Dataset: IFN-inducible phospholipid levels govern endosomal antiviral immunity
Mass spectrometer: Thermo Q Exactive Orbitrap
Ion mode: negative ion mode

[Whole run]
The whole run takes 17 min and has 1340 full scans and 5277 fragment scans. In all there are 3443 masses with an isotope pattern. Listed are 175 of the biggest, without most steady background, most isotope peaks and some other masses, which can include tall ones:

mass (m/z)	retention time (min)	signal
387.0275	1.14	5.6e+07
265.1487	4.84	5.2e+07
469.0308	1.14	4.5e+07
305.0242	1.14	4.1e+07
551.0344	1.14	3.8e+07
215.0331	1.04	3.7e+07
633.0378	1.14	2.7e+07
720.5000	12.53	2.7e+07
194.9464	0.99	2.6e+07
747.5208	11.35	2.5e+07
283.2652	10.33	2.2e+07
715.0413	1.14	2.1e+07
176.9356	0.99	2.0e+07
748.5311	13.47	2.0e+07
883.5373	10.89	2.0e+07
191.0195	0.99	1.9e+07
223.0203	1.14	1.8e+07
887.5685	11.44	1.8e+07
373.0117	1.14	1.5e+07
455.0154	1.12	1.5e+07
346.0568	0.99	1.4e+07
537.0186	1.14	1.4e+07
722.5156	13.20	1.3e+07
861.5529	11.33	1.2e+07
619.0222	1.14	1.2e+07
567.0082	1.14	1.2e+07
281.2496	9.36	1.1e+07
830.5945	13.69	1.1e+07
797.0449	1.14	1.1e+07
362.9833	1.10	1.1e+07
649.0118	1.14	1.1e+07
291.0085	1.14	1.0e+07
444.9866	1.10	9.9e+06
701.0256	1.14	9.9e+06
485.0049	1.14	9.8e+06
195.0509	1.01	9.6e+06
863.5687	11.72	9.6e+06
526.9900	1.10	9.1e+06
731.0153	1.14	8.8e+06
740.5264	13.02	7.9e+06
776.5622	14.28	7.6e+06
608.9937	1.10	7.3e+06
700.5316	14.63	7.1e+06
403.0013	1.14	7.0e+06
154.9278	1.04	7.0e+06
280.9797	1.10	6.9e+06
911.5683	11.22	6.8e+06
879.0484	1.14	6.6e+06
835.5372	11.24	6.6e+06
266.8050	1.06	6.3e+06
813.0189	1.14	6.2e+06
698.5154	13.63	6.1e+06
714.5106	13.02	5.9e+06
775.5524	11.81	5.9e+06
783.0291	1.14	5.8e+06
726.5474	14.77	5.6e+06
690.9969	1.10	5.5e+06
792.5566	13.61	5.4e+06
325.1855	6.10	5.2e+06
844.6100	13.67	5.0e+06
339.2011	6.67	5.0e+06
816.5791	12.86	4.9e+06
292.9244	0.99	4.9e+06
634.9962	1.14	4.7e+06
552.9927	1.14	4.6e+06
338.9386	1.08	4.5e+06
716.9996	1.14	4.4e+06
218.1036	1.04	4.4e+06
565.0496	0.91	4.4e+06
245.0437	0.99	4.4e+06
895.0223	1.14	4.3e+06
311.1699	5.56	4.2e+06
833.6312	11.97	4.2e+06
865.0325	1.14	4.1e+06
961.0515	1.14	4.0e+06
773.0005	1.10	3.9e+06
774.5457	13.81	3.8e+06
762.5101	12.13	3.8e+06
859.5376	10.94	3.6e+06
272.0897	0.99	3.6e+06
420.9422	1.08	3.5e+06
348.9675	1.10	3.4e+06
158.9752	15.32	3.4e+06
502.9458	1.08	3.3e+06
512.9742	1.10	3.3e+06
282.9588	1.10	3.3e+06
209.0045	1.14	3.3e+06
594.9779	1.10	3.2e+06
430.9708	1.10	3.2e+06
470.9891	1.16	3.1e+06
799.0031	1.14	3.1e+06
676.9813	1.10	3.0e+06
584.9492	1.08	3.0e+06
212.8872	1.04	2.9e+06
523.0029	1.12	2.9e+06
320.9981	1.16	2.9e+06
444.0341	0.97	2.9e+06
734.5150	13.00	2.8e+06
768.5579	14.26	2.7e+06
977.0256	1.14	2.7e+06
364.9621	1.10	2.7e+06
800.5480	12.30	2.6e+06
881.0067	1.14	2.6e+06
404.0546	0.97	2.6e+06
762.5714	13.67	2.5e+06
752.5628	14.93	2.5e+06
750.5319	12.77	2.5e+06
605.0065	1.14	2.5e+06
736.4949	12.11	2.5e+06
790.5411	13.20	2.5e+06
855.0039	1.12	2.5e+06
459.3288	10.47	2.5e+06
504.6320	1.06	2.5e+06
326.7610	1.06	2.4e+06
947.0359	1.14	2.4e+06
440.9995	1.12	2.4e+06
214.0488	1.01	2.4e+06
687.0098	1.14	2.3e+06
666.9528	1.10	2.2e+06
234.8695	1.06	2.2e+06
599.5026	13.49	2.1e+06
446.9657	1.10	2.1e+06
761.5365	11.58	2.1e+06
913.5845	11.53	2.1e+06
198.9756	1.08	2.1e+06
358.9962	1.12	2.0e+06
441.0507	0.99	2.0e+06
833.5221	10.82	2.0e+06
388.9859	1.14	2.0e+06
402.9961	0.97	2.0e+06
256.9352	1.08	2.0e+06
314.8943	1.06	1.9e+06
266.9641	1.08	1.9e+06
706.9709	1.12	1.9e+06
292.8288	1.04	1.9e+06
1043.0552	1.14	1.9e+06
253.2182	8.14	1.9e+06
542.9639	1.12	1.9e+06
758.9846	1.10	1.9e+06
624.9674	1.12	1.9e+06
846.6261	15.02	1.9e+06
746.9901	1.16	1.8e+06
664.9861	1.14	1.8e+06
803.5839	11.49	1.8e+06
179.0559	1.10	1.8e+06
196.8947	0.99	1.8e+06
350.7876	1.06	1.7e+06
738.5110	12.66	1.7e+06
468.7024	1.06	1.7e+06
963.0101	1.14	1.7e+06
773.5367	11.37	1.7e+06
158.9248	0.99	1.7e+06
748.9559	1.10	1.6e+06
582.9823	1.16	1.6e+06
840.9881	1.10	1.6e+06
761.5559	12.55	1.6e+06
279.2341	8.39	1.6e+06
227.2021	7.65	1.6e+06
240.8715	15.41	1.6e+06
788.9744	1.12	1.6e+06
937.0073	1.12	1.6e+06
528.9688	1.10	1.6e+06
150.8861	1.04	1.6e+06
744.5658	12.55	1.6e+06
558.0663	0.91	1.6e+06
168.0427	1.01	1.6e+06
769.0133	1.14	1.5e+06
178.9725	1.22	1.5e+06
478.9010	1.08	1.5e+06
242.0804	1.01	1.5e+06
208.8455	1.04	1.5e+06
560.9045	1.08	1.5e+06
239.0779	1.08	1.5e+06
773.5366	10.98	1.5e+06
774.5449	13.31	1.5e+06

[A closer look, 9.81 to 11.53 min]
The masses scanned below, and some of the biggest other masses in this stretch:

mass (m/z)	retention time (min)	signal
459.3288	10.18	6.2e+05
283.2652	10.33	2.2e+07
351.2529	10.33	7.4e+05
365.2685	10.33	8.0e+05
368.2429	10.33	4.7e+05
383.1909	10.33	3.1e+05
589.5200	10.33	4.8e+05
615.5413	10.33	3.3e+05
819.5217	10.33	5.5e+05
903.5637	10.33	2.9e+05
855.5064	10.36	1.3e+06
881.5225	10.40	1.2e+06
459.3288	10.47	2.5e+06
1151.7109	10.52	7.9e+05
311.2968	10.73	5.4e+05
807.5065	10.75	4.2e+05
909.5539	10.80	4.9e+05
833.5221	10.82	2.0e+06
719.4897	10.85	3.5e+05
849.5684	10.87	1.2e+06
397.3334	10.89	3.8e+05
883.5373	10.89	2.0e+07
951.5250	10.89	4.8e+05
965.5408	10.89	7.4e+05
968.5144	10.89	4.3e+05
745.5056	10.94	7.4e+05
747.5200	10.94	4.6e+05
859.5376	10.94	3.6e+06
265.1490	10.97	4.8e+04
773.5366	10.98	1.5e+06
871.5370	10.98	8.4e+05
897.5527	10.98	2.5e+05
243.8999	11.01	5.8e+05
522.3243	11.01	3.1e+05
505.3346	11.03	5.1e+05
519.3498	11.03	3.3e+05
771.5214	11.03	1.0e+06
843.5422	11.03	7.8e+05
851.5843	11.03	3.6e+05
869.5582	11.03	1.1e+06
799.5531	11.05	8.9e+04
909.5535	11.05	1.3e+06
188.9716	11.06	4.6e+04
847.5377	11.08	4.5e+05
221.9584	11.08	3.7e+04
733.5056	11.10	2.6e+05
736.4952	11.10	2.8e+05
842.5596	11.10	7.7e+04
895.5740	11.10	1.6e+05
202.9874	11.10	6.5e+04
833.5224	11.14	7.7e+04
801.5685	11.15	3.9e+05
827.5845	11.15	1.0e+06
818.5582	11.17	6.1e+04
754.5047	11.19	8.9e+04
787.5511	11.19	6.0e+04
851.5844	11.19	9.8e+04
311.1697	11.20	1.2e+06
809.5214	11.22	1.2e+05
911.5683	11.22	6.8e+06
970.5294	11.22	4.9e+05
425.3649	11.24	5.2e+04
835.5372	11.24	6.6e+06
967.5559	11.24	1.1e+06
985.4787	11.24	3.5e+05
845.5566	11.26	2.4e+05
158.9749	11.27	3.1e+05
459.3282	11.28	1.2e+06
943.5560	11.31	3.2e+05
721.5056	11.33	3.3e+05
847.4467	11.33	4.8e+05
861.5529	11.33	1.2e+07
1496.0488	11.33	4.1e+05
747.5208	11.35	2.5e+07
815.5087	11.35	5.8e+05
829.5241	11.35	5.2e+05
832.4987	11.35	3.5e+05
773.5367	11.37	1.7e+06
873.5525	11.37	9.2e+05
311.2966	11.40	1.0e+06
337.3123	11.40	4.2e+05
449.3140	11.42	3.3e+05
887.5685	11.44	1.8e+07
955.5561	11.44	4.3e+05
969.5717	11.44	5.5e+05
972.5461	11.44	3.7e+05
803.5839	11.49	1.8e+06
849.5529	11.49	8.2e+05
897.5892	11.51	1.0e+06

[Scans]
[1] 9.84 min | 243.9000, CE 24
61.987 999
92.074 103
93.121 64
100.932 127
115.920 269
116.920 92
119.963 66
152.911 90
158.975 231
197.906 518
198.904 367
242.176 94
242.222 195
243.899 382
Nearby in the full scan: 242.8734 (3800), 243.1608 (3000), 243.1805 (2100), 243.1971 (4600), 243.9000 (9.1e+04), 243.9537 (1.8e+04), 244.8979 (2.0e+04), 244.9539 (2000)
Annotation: Likely inorganic or metal-containing ion.

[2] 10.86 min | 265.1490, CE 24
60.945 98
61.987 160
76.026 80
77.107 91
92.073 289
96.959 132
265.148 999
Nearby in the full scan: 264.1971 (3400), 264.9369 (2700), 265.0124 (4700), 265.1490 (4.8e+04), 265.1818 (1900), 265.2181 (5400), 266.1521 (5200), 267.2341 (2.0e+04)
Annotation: Best ion formula, uncertain: C12H25O4S-.

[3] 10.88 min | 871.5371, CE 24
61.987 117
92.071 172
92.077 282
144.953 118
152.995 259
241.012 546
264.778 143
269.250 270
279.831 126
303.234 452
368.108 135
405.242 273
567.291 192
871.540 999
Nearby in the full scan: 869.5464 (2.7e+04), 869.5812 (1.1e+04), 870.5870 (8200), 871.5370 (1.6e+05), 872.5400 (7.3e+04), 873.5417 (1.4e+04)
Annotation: [M-H]- of PI 17:0_20:4, C46H81O13P (rule-based lipid annotation).
Peak formulas, by exact mass: 152.995: C3H6O5P-; 241.012: C6H10O8P-; 269.250: C17H33O2-; 303.234: C20H31O2-; 405.242: C20H38O6P-; 871.540: C46H80O13P- (precursor)

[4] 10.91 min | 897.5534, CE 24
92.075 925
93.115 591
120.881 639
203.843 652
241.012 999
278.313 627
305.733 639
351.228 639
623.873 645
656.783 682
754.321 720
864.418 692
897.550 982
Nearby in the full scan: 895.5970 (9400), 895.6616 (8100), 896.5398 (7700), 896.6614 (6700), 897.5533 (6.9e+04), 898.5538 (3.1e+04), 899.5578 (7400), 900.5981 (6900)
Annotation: A weak lead: PI 39:5, C48H83O13P, [M-H]-. Much of the strong signal is not assigned to this ion.

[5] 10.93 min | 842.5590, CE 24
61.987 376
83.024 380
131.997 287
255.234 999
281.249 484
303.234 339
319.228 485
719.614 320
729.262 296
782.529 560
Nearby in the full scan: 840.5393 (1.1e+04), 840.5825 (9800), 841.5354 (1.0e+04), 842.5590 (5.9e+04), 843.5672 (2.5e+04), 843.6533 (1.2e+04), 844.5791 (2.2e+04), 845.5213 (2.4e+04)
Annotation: Best ion formula, uncertain: C45H81NO11P-.
Peak formulas, by exact mass: 255.234: C16H31O2-; 281.249: C18H33O2-; 303.234: C20H31O2-; 319.228: C20H31O3-

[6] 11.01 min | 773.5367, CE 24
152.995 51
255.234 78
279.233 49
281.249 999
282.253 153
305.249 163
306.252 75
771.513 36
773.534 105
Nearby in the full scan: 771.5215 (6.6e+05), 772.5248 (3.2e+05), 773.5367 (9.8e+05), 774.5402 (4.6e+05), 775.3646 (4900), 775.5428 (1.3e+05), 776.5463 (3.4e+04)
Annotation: phosphatidylglycerol (or its isomer BMP); PG 18:1_18:1; C42H79O10P; [M-H]-.
Peak formulas, by exact mass: 152.995: C3H6O5P-; 255.234: C16H31O2-; 279.233: C18H31O2-; 281.249: C18H33O2-; 305.249: C20H33O2-; 773.534: C42H78O10P- (precursor)

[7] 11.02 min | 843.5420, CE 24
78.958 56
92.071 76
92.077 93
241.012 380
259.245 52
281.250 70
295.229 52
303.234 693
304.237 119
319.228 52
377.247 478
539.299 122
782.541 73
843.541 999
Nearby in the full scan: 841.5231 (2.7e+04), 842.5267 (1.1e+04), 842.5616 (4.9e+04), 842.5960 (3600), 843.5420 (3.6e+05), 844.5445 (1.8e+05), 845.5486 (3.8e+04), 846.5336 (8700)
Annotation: C45H80O12P-; most likely C45H81O12P as [M-H]-. No structure assigned.
Peak formulas, by exact mass: 241.012: C6H10O8P-; 295.229: C18H31O3-; 303.234: C20H31O2-; 319.228: C20H31O3-; 377.247: C19H38O5P-; 539.299: C25H48O10P-; 843.541: C45H80O12P- (precursor)

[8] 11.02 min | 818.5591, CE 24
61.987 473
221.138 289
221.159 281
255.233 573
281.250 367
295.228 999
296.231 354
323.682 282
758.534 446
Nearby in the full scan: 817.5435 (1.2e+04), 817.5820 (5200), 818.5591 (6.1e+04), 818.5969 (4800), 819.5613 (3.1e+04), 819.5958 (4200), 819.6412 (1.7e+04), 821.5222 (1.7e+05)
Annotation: Best ion formula, uncertain: C43H81NO11P-.
Peak formulas, by exact mass: 255.233: C16H31O2-; 281.250: C18H33O2-; 295.228: C18H31O3-; 758.534: C41H77NO9P- loss of C2H4O2

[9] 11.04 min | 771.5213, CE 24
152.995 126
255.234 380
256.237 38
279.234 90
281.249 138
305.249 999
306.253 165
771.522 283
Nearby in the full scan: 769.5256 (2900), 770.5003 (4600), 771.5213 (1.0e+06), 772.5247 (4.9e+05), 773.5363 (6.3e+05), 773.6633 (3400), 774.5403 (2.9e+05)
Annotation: The fragments point to phosphatidylglycerol (or its isomer BMP): PG 16:0_20:3, C42H77O10P, [M-H]-. Double-bond positions are not determined.
Peak formulas, by exact mass: 152.995: C3H6O5P-; 255.234: C16H31O2-; 279.234: C18H31O2-; 281.249: C18H33O2-; 305.249: C20H33O2-; 771.522: C42H76O10P- (precursor)

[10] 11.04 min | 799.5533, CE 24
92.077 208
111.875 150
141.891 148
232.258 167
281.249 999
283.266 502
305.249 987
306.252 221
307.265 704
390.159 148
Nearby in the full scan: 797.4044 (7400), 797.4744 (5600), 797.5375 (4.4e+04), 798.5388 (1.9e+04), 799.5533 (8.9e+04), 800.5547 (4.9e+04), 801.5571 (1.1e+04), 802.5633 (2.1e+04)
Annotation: C44H80O10P-; most likely C44H81O10P as [M-H]-. No structure assigned.
Peak formulas, by exact mass: 281.249: C18H33O2-; 283.266: C18H35O2-; 305.249: C20H33O2-; 307.265: C20H35O2-

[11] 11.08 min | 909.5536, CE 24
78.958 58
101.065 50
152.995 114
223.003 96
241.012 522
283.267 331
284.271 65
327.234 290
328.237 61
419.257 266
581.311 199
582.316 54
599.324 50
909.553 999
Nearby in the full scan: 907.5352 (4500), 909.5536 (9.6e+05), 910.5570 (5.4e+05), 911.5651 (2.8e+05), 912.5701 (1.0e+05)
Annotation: PI 40:6, C49H83O13P, [M-H]- (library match).
Peak formulas, by exact mass: 152.995: C3H6O5P-; 223.003: C6H8O7P-; 241.012: C6H10O8P-; 327.234: C22H31O2-; 419.257: C21H40O6P-; 909.553: C49H82O13P- (precursor)

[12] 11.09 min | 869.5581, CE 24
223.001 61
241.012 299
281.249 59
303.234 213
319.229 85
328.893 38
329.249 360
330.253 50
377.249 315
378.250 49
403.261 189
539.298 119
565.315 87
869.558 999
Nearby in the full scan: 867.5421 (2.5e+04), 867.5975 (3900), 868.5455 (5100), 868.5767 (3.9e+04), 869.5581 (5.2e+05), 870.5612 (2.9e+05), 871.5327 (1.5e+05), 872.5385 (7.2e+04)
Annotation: The ion is C47H82O12P-. Class: Glycerophospholipids.
Peak formulas, by exact mass: 223.001: C6H8O7P-; 241.012: C6H10O8P-; 281.249: C18H33O2-; 303.234: C20H31O2-; 319.229: C20H31O3-; 329.249: C22H33O2-; 377.249: C26H33O2-; 565.315: C27H50O10P-; 869.558: C47H82O12P- (precursor)

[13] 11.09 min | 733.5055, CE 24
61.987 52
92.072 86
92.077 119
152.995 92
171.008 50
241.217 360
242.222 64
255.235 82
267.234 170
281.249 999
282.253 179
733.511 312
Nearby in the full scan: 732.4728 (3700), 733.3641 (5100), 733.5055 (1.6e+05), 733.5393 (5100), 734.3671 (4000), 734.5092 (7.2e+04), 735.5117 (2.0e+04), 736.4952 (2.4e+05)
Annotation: phosphatidylglycerol (or its isomer BMP); PG 15:0_18:1; C39H75O10P; [M-H]-.
Peak formulas, by exact mass: 152.995: C3H6O5P-; 241.217: C15H29O2-; 267.234: C17H31O2-; 281.249: C18H33O2-; 733.511: C39H74O10P- (precursor)

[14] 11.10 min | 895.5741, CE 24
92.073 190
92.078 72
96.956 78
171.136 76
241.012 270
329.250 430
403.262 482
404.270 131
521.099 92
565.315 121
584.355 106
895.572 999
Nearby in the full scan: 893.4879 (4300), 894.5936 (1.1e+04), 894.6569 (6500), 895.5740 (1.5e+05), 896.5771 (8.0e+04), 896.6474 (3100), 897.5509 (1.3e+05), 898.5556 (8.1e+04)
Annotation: C49H84O12P-; most likely C49H85O12P as [M-H]-. No structure assigned.
Peak formulas, by exact mass: 241.012: C6H10O8P-; 329.250: C22H33O2-; 403.262: C21H40O5P-; 565.315: C27H50O10P-; 895.572: C49H84O12P- (precursor)

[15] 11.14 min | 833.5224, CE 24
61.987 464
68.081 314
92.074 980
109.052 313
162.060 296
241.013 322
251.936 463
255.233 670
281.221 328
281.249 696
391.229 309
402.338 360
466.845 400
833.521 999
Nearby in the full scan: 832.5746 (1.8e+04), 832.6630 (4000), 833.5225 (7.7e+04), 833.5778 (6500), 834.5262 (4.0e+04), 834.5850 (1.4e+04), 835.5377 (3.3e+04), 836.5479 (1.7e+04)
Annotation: Best ion formula, uncertain: C43H78O13P-.

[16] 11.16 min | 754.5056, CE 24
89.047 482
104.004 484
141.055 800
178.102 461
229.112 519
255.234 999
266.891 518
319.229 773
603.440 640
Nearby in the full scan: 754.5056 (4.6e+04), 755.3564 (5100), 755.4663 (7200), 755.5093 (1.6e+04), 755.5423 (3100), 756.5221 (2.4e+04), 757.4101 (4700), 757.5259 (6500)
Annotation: A weak lead: PE 36:4;O, C41H74NO9P, [M-H]-.
Peak formulas, by exact mass: 229.112: C14H15NO2-•; 255.234: C16H31O2-; 319.229: C20H31O3-; 603.440: C33H64O7P-

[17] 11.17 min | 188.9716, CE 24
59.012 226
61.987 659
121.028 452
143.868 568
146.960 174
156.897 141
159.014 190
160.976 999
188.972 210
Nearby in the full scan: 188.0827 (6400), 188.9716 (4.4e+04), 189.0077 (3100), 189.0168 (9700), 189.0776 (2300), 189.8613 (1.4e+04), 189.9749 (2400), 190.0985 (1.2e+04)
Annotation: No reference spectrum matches. No formula scored well. Precursor loses CO to 160.976, C2H2O to 146.960.

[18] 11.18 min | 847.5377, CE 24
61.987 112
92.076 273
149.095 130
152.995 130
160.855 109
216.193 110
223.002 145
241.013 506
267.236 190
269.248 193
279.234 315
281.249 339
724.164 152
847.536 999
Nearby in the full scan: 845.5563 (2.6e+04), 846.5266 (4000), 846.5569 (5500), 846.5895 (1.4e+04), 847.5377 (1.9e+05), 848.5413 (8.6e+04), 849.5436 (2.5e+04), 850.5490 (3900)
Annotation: [M-H]- of PI 17:0_18:2, C44H81O13P (rule-based lipid annotation).
Peak formulas, by exact mass: 152.995: C3H6O5P-; 223.002: C6H8O7P-; 241.013: C6H10O8P-; 269.248: C17H33O2-; 279.234: C18H31O2-; 281.249: C18H33O2-; 847.536: C44H80O13P- (precursor)

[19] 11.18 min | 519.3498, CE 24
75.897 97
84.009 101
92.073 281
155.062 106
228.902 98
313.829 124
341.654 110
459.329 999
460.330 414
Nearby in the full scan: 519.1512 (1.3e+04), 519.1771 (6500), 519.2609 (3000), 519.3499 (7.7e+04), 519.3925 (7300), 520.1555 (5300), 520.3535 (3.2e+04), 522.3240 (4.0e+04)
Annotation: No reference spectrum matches. No formula scored well. Precursor loses C2H4O2 to 459.329.

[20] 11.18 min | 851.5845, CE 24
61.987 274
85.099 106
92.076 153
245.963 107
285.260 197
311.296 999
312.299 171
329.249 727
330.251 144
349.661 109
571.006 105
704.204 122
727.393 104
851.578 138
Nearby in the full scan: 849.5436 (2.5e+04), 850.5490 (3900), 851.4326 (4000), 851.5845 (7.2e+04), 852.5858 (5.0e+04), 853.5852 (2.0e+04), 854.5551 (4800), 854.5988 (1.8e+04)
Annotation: Best ion formula, uncertain: C48H84O10P-.
Peak formulas, by exact mass: 285.260: C21H33-; 311.296: C20H39O2-; 329.249: C22H33O2-; 851.578: C48H84O10P- (precursor)

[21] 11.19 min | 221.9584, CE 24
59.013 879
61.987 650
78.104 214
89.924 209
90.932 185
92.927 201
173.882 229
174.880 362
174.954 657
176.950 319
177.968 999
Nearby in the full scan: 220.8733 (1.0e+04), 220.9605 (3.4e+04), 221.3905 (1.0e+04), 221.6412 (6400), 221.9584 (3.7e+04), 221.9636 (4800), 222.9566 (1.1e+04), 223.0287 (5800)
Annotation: Likely inorganic or metal-containing ion.

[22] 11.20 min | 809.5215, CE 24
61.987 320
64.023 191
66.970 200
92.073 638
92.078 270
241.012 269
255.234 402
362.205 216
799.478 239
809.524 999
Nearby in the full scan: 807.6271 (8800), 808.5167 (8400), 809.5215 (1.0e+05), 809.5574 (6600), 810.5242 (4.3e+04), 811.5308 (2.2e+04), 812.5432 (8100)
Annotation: [M-H]- of PI 16:0_16:0, C41H79O13P (rule-based lipid annotation).
Peak formulas, by exact mass: 241.012: C6H10O8P-; 255.234: C16H31O2-; 362.205: C28H26-•; 809.524: C41H78O13P- (precursor)

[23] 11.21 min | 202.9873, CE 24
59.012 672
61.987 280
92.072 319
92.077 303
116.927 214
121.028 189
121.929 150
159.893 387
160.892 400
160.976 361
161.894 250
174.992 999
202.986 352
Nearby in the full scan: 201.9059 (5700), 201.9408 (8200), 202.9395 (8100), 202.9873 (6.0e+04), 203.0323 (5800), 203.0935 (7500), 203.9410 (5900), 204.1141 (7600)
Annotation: Likely inorganic or metal-containing ion.

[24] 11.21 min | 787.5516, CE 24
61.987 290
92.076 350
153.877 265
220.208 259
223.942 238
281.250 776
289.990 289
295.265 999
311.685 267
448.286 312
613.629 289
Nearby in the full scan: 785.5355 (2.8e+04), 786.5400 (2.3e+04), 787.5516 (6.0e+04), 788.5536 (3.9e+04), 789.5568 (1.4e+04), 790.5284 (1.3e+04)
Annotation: Best ion formula, uncertain: C43H80O10P-.

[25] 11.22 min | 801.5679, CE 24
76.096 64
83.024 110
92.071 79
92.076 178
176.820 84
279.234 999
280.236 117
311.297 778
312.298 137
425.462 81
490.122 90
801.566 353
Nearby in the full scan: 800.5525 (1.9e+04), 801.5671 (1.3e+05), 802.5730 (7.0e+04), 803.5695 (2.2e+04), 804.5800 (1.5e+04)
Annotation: C44H82O10P-; most likely C44H83O10P as [M-H]-. No structure assigned. Class: Glycerophospholipids.
Peak formulas, by exact mass: 279.234: C18H31O2-; 311.297: C20H39O2-; 801.566: C44H82O10P- (precursor)

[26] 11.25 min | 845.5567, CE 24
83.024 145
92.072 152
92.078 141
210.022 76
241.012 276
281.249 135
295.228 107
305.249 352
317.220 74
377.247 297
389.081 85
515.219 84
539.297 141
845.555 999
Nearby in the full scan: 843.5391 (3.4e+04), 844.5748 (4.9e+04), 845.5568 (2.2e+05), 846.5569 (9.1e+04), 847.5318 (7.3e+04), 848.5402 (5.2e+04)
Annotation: Best ion formula, uncertain: C45H82O12P-.
Peak formulas, by exact mass: 241.012: C6H10O8P-; 281.249: C18H33O2-; 295.228: C18H31O3-; 305.249: C20H33O2-; 377.247: C19H38O5P-; 389.081: C19H18O7P-; 845.555: C45H82O12P- (precursor)

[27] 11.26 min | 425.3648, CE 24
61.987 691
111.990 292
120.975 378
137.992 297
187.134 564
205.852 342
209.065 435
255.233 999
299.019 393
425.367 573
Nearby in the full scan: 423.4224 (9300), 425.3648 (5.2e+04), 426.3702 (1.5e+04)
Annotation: Best ion formula, uncertain: C26H49O4-. Much of the strong signal is not assigned to this ion.

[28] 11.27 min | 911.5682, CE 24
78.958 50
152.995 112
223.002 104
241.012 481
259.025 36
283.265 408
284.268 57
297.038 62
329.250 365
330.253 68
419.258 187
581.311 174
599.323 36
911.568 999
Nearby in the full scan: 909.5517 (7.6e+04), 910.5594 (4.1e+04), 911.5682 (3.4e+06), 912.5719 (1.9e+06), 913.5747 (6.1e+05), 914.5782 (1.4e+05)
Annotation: Fragments are those of a phosphatidylinositol. Mass fits PI 18:0_22:5, C49H85O13P, as [M-H]-.
Peak formulas, by exact mass: 152.995: C3H6O5P-; 223.002: C6H8O7P-; 241.012: C6H10O8P-; 259.025: C13H7O6-; 283.265: C18H35O2-; 297.038: C9H14O9P-; 329.250: C22H33O2-; 419.258: C21H40O6P-; 581.311: C27H50O11P-; 599.323: C27H52O12P-; 911.568: C49H84O13P- (precursor)

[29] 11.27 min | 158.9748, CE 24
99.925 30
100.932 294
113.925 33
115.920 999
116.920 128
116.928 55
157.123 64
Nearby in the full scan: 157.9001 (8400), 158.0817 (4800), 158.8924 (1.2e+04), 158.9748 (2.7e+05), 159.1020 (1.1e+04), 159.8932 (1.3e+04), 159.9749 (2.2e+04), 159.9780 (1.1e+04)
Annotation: Likely inorganic or metal-containing ion.

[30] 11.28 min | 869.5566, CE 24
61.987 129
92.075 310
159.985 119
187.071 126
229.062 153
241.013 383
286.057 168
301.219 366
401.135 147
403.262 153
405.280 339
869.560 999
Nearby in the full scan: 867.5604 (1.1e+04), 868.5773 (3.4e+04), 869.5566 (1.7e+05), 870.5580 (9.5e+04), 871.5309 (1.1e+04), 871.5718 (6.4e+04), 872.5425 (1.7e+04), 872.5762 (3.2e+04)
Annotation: The ion is C47H82O12P-. This scan alone may not settle the call.
Peak formulas, by exact mass: 241.013: C6H10O8P-; 301.219: C20H29O2-; 403.262: C21H40O5P-; 405.280: C28H37O2-; 869.560: C47H82O12P- (precursor)

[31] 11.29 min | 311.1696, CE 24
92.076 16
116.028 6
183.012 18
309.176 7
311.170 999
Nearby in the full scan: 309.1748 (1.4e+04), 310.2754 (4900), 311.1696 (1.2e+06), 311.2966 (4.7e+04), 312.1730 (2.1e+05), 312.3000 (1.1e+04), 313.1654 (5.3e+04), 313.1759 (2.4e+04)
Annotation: C17H27O3S-; most likely C17H28O3S as [M-H]-. No structure assigned. This scan alone may not settle the call.
Peak formulas, by exact mass: 183.012: C8H7O3S-; 311.170: C17H27O3S- (precursor)

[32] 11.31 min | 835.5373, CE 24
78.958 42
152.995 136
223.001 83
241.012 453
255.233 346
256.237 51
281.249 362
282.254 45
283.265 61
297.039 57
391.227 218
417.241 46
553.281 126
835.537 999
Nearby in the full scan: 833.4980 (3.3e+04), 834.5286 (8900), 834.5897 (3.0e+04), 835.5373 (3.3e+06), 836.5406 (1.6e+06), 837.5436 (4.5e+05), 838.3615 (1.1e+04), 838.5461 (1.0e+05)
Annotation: Fragments are those of a phosphatidylinositol. Mass fits PI 16:0_18:1, C43H81O13P, as [M-H]-.
Peak formulas, by exact mass: 223.001: C6H8O7P-; 241.012: C6H10O8P-; 255.233: C16H31O2-; 281.249: C18H33O2-; 283.265: C18H35O2-; 297.039: C9H14O9P-; 391.227: C19H36O6P-; 417.241: C21H38O6P-; 553.281: C25H46O11P-; 835.537: C43H80O13P- (precursor)

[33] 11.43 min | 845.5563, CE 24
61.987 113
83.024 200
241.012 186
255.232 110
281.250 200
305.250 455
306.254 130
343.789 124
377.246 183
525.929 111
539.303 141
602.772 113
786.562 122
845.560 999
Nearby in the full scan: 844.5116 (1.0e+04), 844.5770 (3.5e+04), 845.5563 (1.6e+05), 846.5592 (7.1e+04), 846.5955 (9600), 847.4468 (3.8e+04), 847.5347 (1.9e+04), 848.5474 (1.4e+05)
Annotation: Best ion formula, uncertain: C45H82O12P-. This scan alone may not settle the call.

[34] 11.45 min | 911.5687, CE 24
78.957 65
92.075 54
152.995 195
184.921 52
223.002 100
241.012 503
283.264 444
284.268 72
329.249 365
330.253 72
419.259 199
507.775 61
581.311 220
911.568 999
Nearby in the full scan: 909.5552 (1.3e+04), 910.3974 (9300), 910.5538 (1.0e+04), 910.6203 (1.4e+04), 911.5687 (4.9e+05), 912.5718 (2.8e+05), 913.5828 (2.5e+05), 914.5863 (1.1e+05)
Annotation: Lipid: PI 18:0_22:5 (C49H85O13P, [M-H]-).
Peak formulas, by exact mass: 152.995: C3H6O5P-; 223.002: C6H8O7P-; 241.012: C6H10O8P-; 283.264: C18H35O2-; 329.249: C22H33O2-; 419.259: C28H35O3-; 581.311: C27H50O11P-; 911.568: C49H84O13P- (precursor)

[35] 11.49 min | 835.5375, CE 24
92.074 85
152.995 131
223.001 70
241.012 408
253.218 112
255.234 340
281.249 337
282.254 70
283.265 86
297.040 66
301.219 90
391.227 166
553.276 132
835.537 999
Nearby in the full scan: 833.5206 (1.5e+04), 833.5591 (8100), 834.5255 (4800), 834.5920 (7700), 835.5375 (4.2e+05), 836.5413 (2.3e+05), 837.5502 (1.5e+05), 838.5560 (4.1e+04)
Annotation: The fragments point to phosphatidylinositol: PI 16:0_18:1, C43H81O13P, [M-H]-.
Peak formulas, by exact mass: 241.012: C6H10O8P-; 253.218: C16H29O2-; 255.234: C16H31O2-; 281.249: C18H33O2-; 283.265: C18H35O2-; 297.040: C16H9O6-; 391.227: C19H36O6P-; 835.537: C43H80O13P- (precursor)

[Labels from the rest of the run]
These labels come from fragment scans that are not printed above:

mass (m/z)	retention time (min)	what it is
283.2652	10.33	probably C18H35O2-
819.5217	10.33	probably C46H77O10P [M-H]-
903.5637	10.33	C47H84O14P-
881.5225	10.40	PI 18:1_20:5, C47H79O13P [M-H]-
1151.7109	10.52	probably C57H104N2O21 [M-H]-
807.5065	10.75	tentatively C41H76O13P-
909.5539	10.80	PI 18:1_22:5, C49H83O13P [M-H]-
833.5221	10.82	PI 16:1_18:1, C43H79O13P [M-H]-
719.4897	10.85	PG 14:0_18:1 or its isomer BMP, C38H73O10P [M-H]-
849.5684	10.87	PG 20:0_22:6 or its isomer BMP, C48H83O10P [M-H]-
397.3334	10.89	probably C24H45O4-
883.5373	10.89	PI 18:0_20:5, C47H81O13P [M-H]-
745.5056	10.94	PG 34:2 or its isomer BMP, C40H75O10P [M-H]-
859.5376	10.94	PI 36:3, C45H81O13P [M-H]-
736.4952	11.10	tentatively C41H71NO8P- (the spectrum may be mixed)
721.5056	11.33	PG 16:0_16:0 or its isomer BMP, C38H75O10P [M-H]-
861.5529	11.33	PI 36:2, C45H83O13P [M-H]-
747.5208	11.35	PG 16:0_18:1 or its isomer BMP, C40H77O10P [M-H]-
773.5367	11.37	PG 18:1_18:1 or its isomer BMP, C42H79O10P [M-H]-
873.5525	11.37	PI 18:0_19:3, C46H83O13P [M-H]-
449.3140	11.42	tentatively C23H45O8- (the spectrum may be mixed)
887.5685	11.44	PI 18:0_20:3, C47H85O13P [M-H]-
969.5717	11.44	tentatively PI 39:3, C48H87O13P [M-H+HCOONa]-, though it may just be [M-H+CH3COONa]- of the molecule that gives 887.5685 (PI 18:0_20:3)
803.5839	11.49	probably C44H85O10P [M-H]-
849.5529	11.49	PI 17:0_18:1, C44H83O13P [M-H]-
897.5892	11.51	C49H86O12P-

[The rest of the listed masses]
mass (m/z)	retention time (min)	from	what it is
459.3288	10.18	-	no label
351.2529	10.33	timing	probably [M-H+HCOONa]- of the molecule that gives 283.2652 (C18H36O2)
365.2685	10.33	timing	probably [M-H+CH3COONa]- of the molecule that gives 283.2652 (C18H36O2)
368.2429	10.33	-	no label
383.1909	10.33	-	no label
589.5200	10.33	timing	probably [2M+Na-2H]- of the molecule that gives 283.2652 (C18H36O2)
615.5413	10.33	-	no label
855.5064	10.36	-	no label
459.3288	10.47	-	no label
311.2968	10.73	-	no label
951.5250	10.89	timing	probably [M-H+HCOONa]- of the molecule that gives 883.5373 (PI 18:0_20:5)
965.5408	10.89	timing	probably [M-H+CH3COONa]- of the molecule that gives 883.5373 (PI 18:0_20:5)
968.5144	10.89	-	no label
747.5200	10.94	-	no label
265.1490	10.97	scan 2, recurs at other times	tentatively C12H25O4S- (perhaps background, or a peak's tail)
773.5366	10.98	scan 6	PG 18:1_18:1 or its isomer BMP, C42H79O10P [M-H]-
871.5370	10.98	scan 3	PI 17:0_20:4, C46H81O13P [M-H]-
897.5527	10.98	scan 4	tentatively PI 39:5, C48H83O13P [M-H]- (the spectrum may be mixed)
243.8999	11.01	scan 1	probably an inorganic or metal-containing ion
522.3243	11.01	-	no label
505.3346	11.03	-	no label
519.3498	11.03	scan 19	no label
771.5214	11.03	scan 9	PG 16:0_20:3 or its isomer BMP, C42H77O10P [M-H]-
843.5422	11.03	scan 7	probably C45H81O12P [M-H]-
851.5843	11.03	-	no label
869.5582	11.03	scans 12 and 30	C47H82O12P-
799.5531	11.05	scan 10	probably C44H81O10P [M-H]-
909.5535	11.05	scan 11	putatively PI 40:6, C49H83O13P [M-H]-
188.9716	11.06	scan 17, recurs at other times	no label (perhaps background, or a peak's tail)
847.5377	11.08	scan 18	PI 17:0_18:2, C44H81O13P [M-H]-
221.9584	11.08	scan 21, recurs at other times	probably an inorganic or metal-containing ion (perhaps background, or a peak's tail)
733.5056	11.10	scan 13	PG 15:0_18:1 or its isomer BMP, C39H75O10P [M-H]-
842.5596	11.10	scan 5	tentatively C45H81NO11P-
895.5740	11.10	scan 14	probably C49H85O12P [M-H]-
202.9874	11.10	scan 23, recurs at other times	probably an inorganic or metal-containing ion (perhaps background, or a peak's tail)
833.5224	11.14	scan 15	tentatively C43H78O13P-
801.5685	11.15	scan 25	probably C44H83O10P [M-H]-
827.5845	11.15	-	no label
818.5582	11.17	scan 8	tentatively C43H81NO11P-
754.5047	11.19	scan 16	tentatively PE 36:4;O, C41H74NO9P [M-H]-
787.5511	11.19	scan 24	tentatively C43H80O10P-
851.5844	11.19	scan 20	tentatively C48H84O10P-
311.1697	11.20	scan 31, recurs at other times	probably C17H28O3S [M-H]- (perhaps background, or a peak's tail)
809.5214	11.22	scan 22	PI 16:0_16:0, C41H79O13P [M-H]-
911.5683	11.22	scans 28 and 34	PI 18:0_22:5, C49H85O13P [M-H]-
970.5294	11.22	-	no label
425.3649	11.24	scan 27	tentatively C26H49O4- (the spectrum may be mixed)
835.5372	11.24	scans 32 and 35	PI 16:0_18:1, C43H81O13P [M-H]-
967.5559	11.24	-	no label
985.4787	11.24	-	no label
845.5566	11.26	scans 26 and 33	tentatively C45H82O12P-
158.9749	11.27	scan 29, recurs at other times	probably an inorganic or metal-containing ion (perhaps background, or a peak's tail)
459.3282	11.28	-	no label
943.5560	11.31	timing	probably [M-H+CH3COONa]- of the molecule that gives 861.5529 (PI 36:2)
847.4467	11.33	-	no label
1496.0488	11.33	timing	probably [2M-H]- of the molecule that gives 747.5208 (PG 16:0_18:1 or its isomer BMP)
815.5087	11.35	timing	probably [M-H+HCOONa]- of the molecule that gives 747.5208 (PG 16:0_18:1 or its isomer BMP)
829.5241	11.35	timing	probably [M-H+CH3COONa]- of the molecule that gives 747.5208 (PG 16:0_18:1 or its isomer BMP)
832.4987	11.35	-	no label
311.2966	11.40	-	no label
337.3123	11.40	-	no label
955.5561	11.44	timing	probably [M-H+HCOONa]- of the molecule that gives 887.5685 (PI 18:0_20:3)
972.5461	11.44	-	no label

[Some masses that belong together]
- At 10.33 min, 4 masses probably come from one molecule, C18H36O2: 283.2652 [M-H]-, 351.2529 [M-H+HCOONa]-, 365.2685 [M-H+CH3COONa]- and 589.5200 [2M+Na-2H]-.
- At 10.89 min, 3 masses probably come from one molecule, PI 18:0_20:5 (C47H81O13P): 883.5373 [M-H]-, 951.5250 [M-H+HCOONa]- and 965.5408 [M-H+CH3COONa]-.
- At 11.33 min, 2 masses probably come from one molecule, PI 36:2 (C45H83O13P): 861.5529 [M-H]- and 943.5560 [M-H+CH3COONa]-.
- At 11.35 min, 4 masses probably come from one molecule, PG 16:0_18:1 or its isomer BMP (C40H77O10P): 747.5208 [M-H]-, 815.5087 [M-H+HCOONa]-, 829.5241 [M-H+CH3COONa]- and 1496.0488 [2M-H]-.
- At 11.44 min, 2 masses probably come from one molecule, PI 18:0_20:3 (C47H85O13P): 887.5685 [M-H]- and 955.5561 [M-H+HCOONa]-.